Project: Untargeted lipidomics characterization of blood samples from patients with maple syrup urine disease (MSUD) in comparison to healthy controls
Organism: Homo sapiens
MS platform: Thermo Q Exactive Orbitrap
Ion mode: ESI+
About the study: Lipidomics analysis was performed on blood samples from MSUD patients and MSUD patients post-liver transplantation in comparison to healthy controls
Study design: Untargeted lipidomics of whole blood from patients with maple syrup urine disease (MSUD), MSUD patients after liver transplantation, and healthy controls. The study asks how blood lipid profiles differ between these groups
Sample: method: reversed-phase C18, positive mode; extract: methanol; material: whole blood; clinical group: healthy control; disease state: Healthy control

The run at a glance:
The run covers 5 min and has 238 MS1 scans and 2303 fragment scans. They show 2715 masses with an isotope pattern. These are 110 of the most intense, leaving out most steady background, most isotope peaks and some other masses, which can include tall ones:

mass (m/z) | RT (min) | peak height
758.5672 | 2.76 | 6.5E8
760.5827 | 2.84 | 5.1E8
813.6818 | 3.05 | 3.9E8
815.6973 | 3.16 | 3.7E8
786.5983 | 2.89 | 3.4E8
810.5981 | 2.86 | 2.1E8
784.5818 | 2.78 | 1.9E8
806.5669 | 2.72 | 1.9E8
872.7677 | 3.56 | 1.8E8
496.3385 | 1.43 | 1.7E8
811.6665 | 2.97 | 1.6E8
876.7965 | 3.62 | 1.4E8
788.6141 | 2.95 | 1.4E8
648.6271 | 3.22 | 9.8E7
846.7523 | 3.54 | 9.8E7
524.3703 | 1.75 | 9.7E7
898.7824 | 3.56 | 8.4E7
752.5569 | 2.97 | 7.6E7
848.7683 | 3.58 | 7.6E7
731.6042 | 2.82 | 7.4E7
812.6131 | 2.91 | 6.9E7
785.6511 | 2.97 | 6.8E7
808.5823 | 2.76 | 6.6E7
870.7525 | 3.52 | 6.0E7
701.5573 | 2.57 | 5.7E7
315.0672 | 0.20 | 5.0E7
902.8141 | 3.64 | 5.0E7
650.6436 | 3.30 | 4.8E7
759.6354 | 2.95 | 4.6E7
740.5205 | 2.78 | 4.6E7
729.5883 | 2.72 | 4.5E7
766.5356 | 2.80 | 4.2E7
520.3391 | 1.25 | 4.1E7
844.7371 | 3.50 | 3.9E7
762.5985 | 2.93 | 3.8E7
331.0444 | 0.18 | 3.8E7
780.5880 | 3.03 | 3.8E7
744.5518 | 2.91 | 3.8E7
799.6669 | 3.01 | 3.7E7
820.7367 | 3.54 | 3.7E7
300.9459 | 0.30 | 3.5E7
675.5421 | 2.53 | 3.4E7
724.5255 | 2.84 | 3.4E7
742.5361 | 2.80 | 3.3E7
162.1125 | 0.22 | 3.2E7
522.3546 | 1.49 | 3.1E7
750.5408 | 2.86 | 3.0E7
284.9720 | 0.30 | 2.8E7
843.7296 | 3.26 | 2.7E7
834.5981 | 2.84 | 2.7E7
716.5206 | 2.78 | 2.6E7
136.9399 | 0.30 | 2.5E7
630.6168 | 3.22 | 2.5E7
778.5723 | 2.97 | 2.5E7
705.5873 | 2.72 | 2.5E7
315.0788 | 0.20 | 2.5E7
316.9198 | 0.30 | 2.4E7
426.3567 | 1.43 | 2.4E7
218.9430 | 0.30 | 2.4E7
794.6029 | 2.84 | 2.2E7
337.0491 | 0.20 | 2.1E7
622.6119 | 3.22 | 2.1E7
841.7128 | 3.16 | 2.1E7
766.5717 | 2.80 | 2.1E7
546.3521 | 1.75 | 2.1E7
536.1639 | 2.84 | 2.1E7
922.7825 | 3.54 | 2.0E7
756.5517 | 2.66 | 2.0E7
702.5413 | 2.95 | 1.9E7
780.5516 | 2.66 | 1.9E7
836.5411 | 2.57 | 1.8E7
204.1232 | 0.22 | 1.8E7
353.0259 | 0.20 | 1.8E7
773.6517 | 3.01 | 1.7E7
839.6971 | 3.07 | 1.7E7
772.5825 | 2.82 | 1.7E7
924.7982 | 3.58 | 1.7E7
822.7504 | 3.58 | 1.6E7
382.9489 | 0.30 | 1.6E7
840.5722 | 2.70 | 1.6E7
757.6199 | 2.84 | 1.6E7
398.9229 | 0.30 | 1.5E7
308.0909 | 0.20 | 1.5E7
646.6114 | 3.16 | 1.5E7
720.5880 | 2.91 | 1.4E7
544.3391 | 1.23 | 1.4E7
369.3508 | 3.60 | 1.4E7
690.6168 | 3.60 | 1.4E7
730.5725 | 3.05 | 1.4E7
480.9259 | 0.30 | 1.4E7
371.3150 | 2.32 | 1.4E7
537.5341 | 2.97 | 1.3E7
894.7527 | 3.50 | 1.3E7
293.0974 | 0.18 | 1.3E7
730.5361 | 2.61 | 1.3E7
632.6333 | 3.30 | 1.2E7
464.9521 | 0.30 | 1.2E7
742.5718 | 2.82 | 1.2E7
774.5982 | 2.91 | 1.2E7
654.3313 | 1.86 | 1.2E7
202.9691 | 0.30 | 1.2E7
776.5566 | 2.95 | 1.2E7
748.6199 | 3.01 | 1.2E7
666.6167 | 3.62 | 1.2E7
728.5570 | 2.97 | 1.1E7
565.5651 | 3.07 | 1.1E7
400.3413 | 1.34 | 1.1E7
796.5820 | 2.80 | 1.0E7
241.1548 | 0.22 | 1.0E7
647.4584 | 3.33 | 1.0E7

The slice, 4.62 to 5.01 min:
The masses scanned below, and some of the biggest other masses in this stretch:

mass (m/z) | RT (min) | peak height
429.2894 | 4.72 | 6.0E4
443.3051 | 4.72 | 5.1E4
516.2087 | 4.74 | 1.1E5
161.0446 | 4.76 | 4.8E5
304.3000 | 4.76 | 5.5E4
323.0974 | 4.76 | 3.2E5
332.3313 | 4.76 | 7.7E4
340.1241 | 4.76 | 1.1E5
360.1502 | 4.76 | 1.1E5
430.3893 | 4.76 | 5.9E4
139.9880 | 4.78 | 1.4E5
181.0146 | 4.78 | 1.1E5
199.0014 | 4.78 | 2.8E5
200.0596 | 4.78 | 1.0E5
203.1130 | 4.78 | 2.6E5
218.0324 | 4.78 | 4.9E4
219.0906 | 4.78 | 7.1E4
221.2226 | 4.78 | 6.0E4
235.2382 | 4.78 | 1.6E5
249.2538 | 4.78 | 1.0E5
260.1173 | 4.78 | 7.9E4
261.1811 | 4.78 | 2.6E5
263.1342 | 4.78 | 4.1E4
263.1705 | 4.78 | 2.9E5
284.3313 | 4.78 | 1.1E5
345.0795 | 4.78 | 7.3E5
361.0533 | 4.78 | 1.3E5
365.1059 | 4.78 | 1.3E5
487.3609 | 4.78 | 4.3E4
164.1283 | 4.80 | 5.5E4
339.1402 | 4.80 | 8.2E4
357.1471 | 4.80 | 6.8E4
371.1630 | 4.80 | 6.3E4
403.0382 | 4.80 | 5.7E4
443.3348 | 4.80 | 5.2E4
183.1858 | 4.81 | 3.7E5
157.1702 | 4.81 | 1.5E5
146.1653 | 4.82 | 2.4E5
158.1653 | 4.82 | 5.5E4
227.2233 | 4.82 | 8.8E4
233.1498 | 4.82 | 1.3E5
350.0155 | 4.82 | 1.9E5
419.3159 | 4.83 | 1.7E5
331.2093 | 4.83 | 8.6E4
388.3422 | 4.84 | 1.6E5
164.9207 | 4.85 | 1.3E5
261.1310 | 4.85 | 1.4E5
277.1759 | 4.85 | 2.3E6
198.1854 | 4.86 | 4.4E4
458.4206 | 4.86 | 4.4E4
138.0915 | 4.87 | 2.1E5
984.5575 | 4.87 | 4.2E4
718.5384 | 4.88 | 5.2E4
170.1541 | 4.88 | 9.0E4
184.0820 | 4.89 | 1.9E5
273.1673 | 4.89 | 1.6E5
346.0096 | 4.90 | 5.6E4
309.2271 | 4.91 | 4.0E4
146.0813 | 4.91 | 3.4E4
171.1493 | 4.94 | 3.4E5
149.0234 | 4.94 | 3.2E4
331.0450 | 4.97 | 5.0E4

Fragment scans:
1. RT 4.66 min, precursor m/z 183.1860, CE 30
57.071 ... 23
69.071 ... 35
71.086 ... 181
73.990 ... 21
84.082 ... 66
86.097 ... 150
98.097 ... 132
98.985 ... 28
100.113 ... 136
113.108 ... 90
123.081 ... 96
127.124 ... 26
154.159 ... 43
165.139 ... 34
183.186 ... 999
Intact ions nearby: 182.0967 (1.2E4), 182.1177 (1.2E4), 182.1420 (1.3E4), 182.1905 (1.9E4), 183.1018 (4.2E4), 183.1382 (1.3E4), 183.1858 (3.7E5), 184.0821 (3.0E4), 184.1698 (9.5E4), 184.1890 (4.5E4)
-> Ion formula C11H23N2+; adduct and structure open. Estimated probability 0.95.
Possible structures for C11H22N2 [M+H]+ (probability):
  N,N'-dipentylmethanediimine, CCCCCN=C=NCCCCC 10%
  something else 90%
Peaks:
  57.071: C4H9+
  69.071: C5H9+
  71.086: C5H11+
  84.082: C5H10N+ (loss of C6H13N)
  86.097: C5H12N+ (loss of C6H11N)
  98.097: C6H12N+ (loss of C5H11N)
  100.113: C6H14N+ (loss of C5H9N)
  113.108: C6H13N2+ (loss of C5H10)
  127.124: C7H15N2+ (loss of C4H8)
  154.159: C10H20N+ (loss of CH3N)
  183.186: precursor

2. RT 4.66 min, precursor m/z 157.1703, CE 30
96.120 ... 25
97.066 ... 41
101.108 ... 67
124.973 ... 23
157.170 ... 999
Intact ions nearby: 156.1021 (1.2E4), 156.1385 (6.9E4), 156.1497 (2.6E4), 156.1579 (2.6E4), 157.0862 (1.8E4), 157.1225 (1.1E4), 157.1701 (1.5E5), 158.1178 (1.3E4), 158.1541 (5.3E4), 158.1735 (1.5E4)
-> Ion formula probably C9H21N2+. A better scan would help confirm this.

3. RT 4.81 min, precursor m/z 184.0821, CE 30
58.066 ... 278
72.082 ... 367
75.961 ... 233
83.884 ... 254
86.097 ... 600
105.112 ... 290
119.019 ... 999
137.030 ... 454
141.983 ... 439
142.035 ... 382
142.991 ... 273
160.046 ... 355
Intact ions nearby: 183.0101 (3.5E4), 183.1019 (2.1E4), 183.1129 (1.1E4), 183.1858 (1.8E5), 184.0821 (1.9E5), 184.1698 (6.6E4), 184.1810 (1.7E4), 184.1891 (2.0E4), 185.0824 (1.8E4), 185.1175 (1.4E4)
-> Mass differences fit C3H6 to 142.035.

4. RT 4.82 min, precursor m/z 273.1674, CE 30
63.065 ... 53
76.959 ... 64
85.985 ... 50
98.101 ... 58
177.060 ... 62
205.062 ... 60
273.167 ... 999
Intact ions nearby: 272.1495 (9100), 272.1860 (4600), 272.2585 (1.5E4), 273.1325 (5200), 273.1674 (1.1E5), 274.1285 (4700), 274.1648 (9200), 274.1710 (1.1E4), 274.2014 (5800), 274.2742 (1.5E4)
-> Ion formula probably C12H26NaO5+. This ion alone may not settle the call.

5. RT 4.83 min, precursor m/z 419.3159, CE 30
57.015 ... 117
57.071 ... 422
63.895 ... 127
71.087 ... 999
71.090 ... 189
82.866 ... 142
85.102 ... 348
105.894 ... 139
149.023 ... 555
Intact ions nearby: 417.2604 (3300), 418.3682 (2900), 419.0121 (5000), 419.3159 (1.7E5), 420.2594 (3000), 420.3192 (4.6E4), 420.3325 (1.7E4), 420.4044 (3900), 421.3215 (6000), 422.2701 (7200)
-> Ranked ion formulas (unconfirmed): C26H43O4+ 0.62. The first would be C26H42O4 as [M+H]+. If C26H43O4+: assigned ions: 149.023 C8H5O3+, 85.102 C6H13+, 71.087 C5H11+, 57.071 C4H9+. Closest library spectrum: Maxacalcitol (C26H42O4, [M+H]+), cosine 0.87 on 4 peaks; too weak to name it.

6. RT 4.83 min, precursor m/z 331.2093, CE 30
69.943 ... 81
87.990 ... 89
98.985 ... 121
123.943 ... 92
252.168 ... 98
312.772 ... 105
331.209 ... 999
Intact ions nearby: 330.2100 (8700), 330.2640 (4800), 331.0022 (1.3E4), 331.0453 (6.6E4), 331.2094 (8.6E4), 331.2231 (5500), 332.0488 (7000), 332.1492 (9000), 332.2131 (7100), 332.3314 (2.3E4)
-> Ion formula probably C15H32NaO6+. This ion alone may not settle the call. The spectrum may be mixed.

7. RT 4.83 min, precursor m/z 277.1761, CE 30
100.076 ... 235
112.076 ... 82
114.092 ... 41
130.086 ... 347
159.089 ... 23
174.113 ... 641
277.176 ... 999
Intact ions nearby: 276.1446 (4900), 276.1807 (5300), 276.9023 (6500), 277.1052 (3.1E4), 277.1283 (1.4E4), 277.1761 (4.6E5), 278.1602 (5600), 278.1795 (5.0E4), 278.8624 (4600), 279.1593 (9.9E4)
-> Ion formula probably C12H25N2O5+. Estimated probability 0.81.
Peaks:
  100.076: C5H10NO+
  112.076: C6H10NO+
  114.092: C6H12NO+
  130.086: C6H12NO2+
  174.113: C8H16NO3+
  277.176: precursor

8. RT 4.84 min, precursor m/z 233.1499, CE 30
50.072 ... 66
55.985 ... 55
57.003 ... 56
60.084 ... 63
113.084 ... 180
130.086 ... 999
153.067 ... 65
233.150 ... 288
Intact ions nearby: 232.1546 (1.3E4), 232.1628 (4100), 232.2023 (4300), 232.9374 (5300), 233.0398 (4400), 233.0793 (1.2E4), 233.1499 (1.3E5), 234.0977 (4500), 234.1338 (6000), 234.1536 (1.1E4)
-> C10H21N2O4+; most likely C10H20N2O4 as [M+H]+. No structure assigned. A better scan would help confirm this. Estimated probability 0.82.
Possible structures for C10H20N2O4 [M+H]+ (probability):
  [O-][N+]1(CC[N+]2([O-])CCOCC2)CCOCC1 (in silico) 11%
  something else 89%
Peaks:
  130.086: C6H12NO2+
  153.067: C7H9N2O2+
  233.150: precursor

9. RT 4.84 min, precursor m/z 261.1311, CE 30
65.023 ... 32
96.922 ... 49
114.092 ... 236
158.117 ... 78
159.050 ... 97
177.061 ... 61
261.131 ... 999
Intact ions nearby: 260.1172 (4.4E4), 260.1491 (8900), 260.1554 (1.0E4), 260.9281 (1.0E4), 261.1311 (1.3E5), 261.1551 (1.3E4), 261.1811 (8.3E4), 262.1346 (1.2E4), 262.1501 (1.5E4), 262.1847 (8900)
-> Ion formula probably C10H22NaO6+. This ion alone may not settle the call. The spectrum may be mixed.

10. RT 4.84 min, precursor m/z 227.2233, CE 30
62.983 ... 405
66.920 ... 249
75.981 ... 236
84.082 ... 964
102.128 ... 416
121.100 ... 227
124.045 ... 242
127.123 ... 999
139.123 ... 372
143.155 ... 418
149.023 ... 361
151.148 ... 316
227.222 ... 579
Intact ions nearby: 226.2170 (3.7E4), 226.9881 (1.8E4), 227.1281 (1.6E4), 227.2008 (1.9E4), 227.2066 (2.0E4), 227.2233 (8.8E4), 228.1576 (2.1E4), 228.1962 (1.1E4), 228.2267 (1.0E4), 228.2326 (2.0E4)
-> Ranked ion formulas (unconfirmed): C12H27N4+ 0.19. The spectrum may be mixed.

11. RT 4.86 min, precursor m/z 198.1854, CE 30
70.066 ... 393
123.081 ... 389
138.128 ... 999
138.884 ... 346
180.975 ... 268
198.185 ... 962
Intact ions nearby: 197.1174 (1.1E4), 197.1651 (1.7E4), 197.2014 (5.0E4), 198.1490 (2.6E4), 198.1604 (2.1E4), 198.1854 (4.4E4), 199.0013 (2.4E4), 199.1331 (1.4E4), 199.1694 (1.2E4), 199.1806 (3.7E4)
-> Ion formula probably C12H24NO+. Estimated probability 0.81. The spectrum may be mixed.
Peaks:
  70.066: C4H8N+
  138.128: C9H16N+ (loss of C3H8O)
  198.185: precursor

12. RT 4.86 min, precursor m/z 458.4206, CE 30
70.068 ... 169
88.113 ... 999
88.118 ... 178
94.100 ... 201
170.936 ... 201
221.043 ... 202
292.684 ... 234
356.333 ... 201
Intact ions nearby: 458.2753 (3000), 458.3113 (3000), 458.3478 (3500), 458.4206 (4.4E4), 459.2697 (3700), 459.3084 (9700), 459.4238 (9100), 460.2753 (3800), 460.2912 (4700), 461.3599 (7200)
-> Ranked ion formulas (unconfirmed): C27H56NO4+ 0.39.

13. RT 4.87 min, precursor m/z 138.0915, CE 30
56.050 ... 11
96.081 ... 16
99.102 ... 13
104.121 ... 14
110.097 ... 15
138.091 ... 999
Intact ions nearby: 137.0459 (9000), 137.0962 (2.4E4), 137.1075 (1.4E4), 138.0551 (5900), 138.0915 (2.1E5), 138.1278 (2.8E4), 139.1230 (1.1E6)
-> Ion formula probably C8H12NO+. Estimated probability 0.88.
Possible structures for C8H11NO [M+H]+ (probability):
  7-ethenyl-4-azaspiro[2.4]heptan-5-one, C=CC1CC(=O)NC12CC2 12%
  4-ethenyl-3-prop-1-en-2-ylazetidin-2-one, C=CC1NC(=O)C1C(=C)C 4%
  1,3-bis(ethenyl)pyrrolidin-2-one, C=CC1CCN(C=C)C1=O 4%
  something else 80%
Peaks:
  56.050: C3H6N+ (loss of C5H6O)
  96.081: C6H10N+ (loss of C2H2O)
  110.097: C7H12N+ (loss of CO)
  138.091: precursor

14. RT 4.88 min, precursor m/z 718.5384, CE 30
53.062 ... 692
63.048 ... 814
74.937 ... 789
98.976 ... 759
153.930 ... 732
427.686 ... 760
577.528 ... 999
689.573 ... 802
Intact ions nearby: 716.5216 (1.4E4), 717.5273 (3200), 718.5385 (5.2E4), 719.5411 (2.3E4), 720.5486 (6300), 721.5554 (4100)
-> Ion formula probably C39H77NO8P+. Some main peaks are unassigned, so the spectrum may be mixed.

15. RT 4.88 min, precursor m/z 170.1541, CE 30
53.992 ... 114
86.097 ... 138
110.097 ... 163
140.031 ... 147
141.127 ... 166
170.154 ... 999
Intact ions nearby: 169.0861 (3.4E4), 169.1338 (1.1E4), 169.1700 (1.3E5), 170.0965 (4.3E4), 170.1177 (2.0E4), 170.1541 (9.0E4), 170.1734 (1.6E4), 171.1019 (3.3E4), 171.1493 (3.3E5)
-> Ion formula probably C10H20NO+. A better scan would help confirm this. The spectrum may be mixed.

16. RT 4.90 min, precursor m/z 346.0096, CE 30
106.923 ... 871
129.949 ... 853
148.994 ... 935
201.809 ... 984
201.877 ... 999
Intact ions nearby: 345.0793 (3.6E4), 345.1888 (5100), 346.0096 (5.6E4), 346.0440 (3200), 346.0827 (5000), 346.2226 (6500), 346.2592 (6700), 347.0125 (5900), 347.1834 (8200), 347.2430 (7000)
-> Likely inorganic or metal-containing ion. Estimated probability 0.65.

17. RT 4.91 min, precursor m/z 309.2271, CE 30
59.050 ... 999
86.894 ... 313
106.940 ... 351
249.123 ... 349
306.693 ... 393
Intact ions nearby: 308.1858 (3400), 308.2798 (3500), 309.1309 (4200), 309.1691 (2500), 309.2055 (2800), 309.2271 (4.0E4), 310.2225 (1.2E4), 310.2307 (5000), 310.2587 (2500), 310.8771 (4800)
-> [M+H]+ of C15H32O6; best candidate, uncertain: PPG (5), CC(O)COC(C)COC(C)COC(C)COC(C)CO. Some main peaks are unassigned, so the spectrum may be mixed.

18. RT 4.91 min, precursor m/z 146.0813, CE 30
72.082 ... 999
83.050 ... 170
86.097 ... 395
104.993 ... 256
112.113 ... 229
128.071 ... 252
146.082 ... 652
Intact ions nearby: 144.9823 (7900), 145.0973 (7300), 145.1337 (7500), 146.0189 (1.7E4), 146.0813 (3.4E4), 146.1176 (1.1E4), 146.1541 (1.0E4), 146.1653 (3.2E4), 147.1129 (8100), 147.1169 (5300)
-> C6H12NO3+; most likely C6H11NO3 as [M+H]+. No structure assigned. Estimated probability 0.82. The spectrum may be mixed.
Peaks:
  72.082: C4H10N+ (loss of C2H2O3)
  83.050: C5H7O+ (loss of CH5NO2)
  128.071: C6H10NO2+ (loss of H2O)
  146.082: precursor

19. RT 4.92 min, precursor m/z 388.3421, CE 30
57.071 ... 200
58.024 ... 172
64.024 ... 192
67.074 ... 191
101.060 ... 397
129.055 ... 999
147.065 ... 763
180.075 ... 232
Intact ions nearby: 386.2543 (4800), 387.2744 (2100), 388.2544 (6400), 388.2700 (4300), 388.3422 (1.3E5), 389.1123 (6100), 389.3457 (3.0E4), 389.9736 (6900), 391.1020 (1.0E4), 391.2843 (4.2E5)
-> [M+NH4]+ of C22H42O4; best candidate, uncertain: Di(2-ethylhexyl) adipate, CCCCC(CC)COC(=O)CCCCC(=O)OCC(CC)CCCC. A better scan would help confirm this. Estimated probability 0.59.
Possible structures for C22H42O4 [M+NH4]+ (probability):
  Di(2-ethylhexyl) adipate, CCCCC(CC)COC(=O)CCCCC(=O)OCC(CC)CCCC 59%
  dioctan-2-yl hexanedioate, CCCCCCC(C)OC(=O)CCCCC(=O)OC(C)CCCCCC 3%
  Dioctyl adipate, CCCCCCCCOC(=O)CCCCC(=O)OCCCCCCCC 3%
  something else 35%
Peaks:
  57.071: C4H9+
  101.060: C5H9O2+
  129.055: C6H9O3+

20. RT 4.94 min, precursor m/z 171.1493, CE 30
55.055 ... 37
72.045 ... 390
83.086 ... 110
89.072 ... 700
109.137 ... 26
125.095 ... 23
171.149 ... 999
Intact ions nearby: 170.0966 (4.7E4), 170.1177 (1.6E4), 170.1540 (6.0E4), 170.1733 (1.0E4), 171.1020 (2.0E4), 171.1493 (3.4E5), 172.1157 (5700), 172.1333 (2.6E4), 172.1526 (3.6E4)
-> C9H19N2O+; most likely C9H18N2O as [M+H]+. No structure assigned. Estimated probability 0.90.
Possible structures for C9H18N2O [M+H]+ (probability):
  3-Cyclohexyl-1,1-dimethylurea, CN(C)C(=O)NC1CCCCC1 28%
  something else 72%
Peaks:
  55.055: C4H7+
  72.045: C3H6NO+ (loss of C6H13N)
  83.086: C6H11+ (loss of C3H8N2O)
  89.072: C3H9N2O+ (loss of C6H10)
  171.149: precursor

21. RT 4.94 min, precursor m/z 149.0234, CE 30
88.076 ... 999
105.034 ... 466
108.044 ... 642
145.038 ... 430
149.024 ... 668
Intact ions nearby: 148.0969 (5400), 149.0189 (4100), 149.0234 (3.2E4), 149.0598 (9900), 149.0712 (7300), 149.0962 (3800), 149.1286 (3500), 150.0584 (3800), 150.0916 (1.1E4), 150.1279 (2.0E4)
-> Ion formula probably C8H5O3+. A better scan would help confirm this. The spectrum may be mixed.

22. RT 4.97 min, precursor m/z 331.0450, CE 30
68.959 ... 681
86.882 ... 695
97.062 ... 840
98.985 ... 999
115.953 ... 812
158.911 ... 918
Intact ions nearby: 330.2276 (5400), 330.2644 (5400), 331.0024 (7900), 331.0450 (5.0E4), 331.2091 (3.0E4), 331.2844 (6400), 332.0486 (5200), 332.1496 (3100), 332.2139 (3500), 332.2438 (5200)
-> Likely inorganic or metal-containing ion. Estimated probability 0.65.

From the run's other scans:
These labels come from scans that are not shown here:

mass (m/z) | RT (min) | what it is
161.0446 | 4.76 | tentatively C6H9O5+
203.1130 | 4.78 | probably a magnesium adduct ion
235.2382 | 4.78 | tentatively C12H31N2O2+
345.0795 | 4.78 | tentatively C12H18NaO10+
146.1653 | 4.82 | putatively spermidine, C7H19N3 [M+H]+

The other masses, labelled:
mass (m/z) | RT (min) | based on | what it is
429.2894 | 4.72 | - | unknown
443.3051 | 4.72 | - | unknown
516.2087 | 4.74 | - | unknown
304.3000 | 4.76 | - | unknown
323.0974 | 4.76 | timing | probably [M+H]+ of the molecule that gives 345.0795 (tentatively C12H18O10)
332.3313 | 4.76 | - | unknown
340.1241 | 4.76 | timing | probably [M+NH4]+ of the molecule that gives 345.0795 (tentatively C12H18O10)
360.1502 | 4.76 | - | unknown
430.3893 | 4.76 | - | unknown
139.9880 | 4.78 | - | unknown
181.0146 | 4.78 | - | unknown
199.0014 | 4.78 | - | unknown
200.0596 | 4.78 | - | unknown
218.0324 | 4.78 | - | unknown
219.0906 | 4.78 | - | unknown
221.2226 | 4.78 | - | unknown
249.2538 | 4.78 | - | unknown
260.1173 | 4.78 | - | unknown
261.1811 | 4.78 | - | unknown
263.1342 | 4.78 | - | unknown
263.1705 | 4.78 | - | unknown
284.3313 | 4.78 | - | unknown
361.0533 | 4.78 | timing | probably [M+K]+ of the molecule that gives 345.0795 (tentatively C12H18O10)
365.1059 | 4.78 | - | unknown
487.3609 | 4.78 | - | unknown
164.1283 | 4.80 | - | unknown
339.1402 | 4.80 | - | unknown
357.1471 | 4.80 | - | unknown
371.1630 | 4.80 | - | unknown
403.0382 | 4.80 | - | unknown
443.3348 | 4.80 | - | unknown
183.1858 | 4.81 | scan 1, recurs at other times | C11H23N2+ (perhaps background, or a peak's tail)
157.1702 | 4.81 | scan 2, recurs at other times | tentatively C9H21N2+ (perhaps background, or a peak's tail)
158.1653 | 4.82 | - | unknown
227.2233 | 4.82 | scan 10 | unknown
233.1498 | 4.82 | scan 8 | probably C10H20N2O4 [M+H]+
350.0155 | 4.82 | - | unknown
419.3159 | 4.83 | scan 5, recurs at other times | unknown (perhaps background, or a peak's tail)
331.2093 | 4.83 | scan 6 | tentatively C15H32NaO6+ (the spectrum may be mixed)
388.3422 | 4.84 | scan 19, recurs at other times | tentatively Di(2-ethylhexyl) adipate, C22H42O4 [M+NH4]+, usually a lab contaminant (perhaps background, or a peak's tail)
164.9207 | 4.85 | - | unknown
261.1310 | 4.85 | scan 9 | tentatively C10H22NaO6+ (the spectrum may be mixed)
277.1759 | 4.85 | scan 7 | tentatively C12H25N2O5+
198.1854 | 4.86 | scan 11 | tentatively C12H24NO+ (the spectrum may be mixed)
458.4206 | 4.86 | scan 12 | unknown
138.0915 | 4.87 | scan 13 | tentatively C8H12NO+
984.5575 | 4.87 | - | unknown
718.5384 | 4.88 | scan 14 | tentatively C39H77NO8P+ (the spectrum may be mixed)
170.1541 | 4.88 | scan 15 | tentatively C10H20NO+ (the spectrum may be mixed)
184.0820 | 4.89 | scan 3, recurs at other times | unknown (perhaps background, or a peak's tail)
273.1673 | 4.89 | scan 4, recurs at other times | tentatively C12H26NaO5+ (perhaps background, or a peak's tail)
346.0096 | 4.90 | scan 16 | probably an inorganic or metal-containing ion
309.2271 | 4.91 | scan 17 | tentatively PPG (5), C15H32O6 [M+H]+ (the spectrum may be mixed), usually a lab contaminant
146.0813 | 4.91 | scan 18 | probably C6H11NO3 [M+H]+ (the spectrum may be mixed)
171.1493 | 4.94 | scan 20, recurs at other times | probably C9H18N2O [M+H]+ (perhaps background, or a peak's tail)
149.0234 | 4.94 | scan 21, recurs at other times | tentatively C8H5O3+ (the spectrum may be mixed) (perhaps background, or a peak's tail)
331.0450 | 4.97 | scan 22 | probably an inorganic or metal-containing ion

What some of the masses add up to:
- At 4.78 min, 4 masses probably come from one molecule, C12H18O10: 345.0795 [M+Na]+, 323.0974 [M+H]+, 340.1241 [M+NH4]+ and 361.0533 [M+K]+.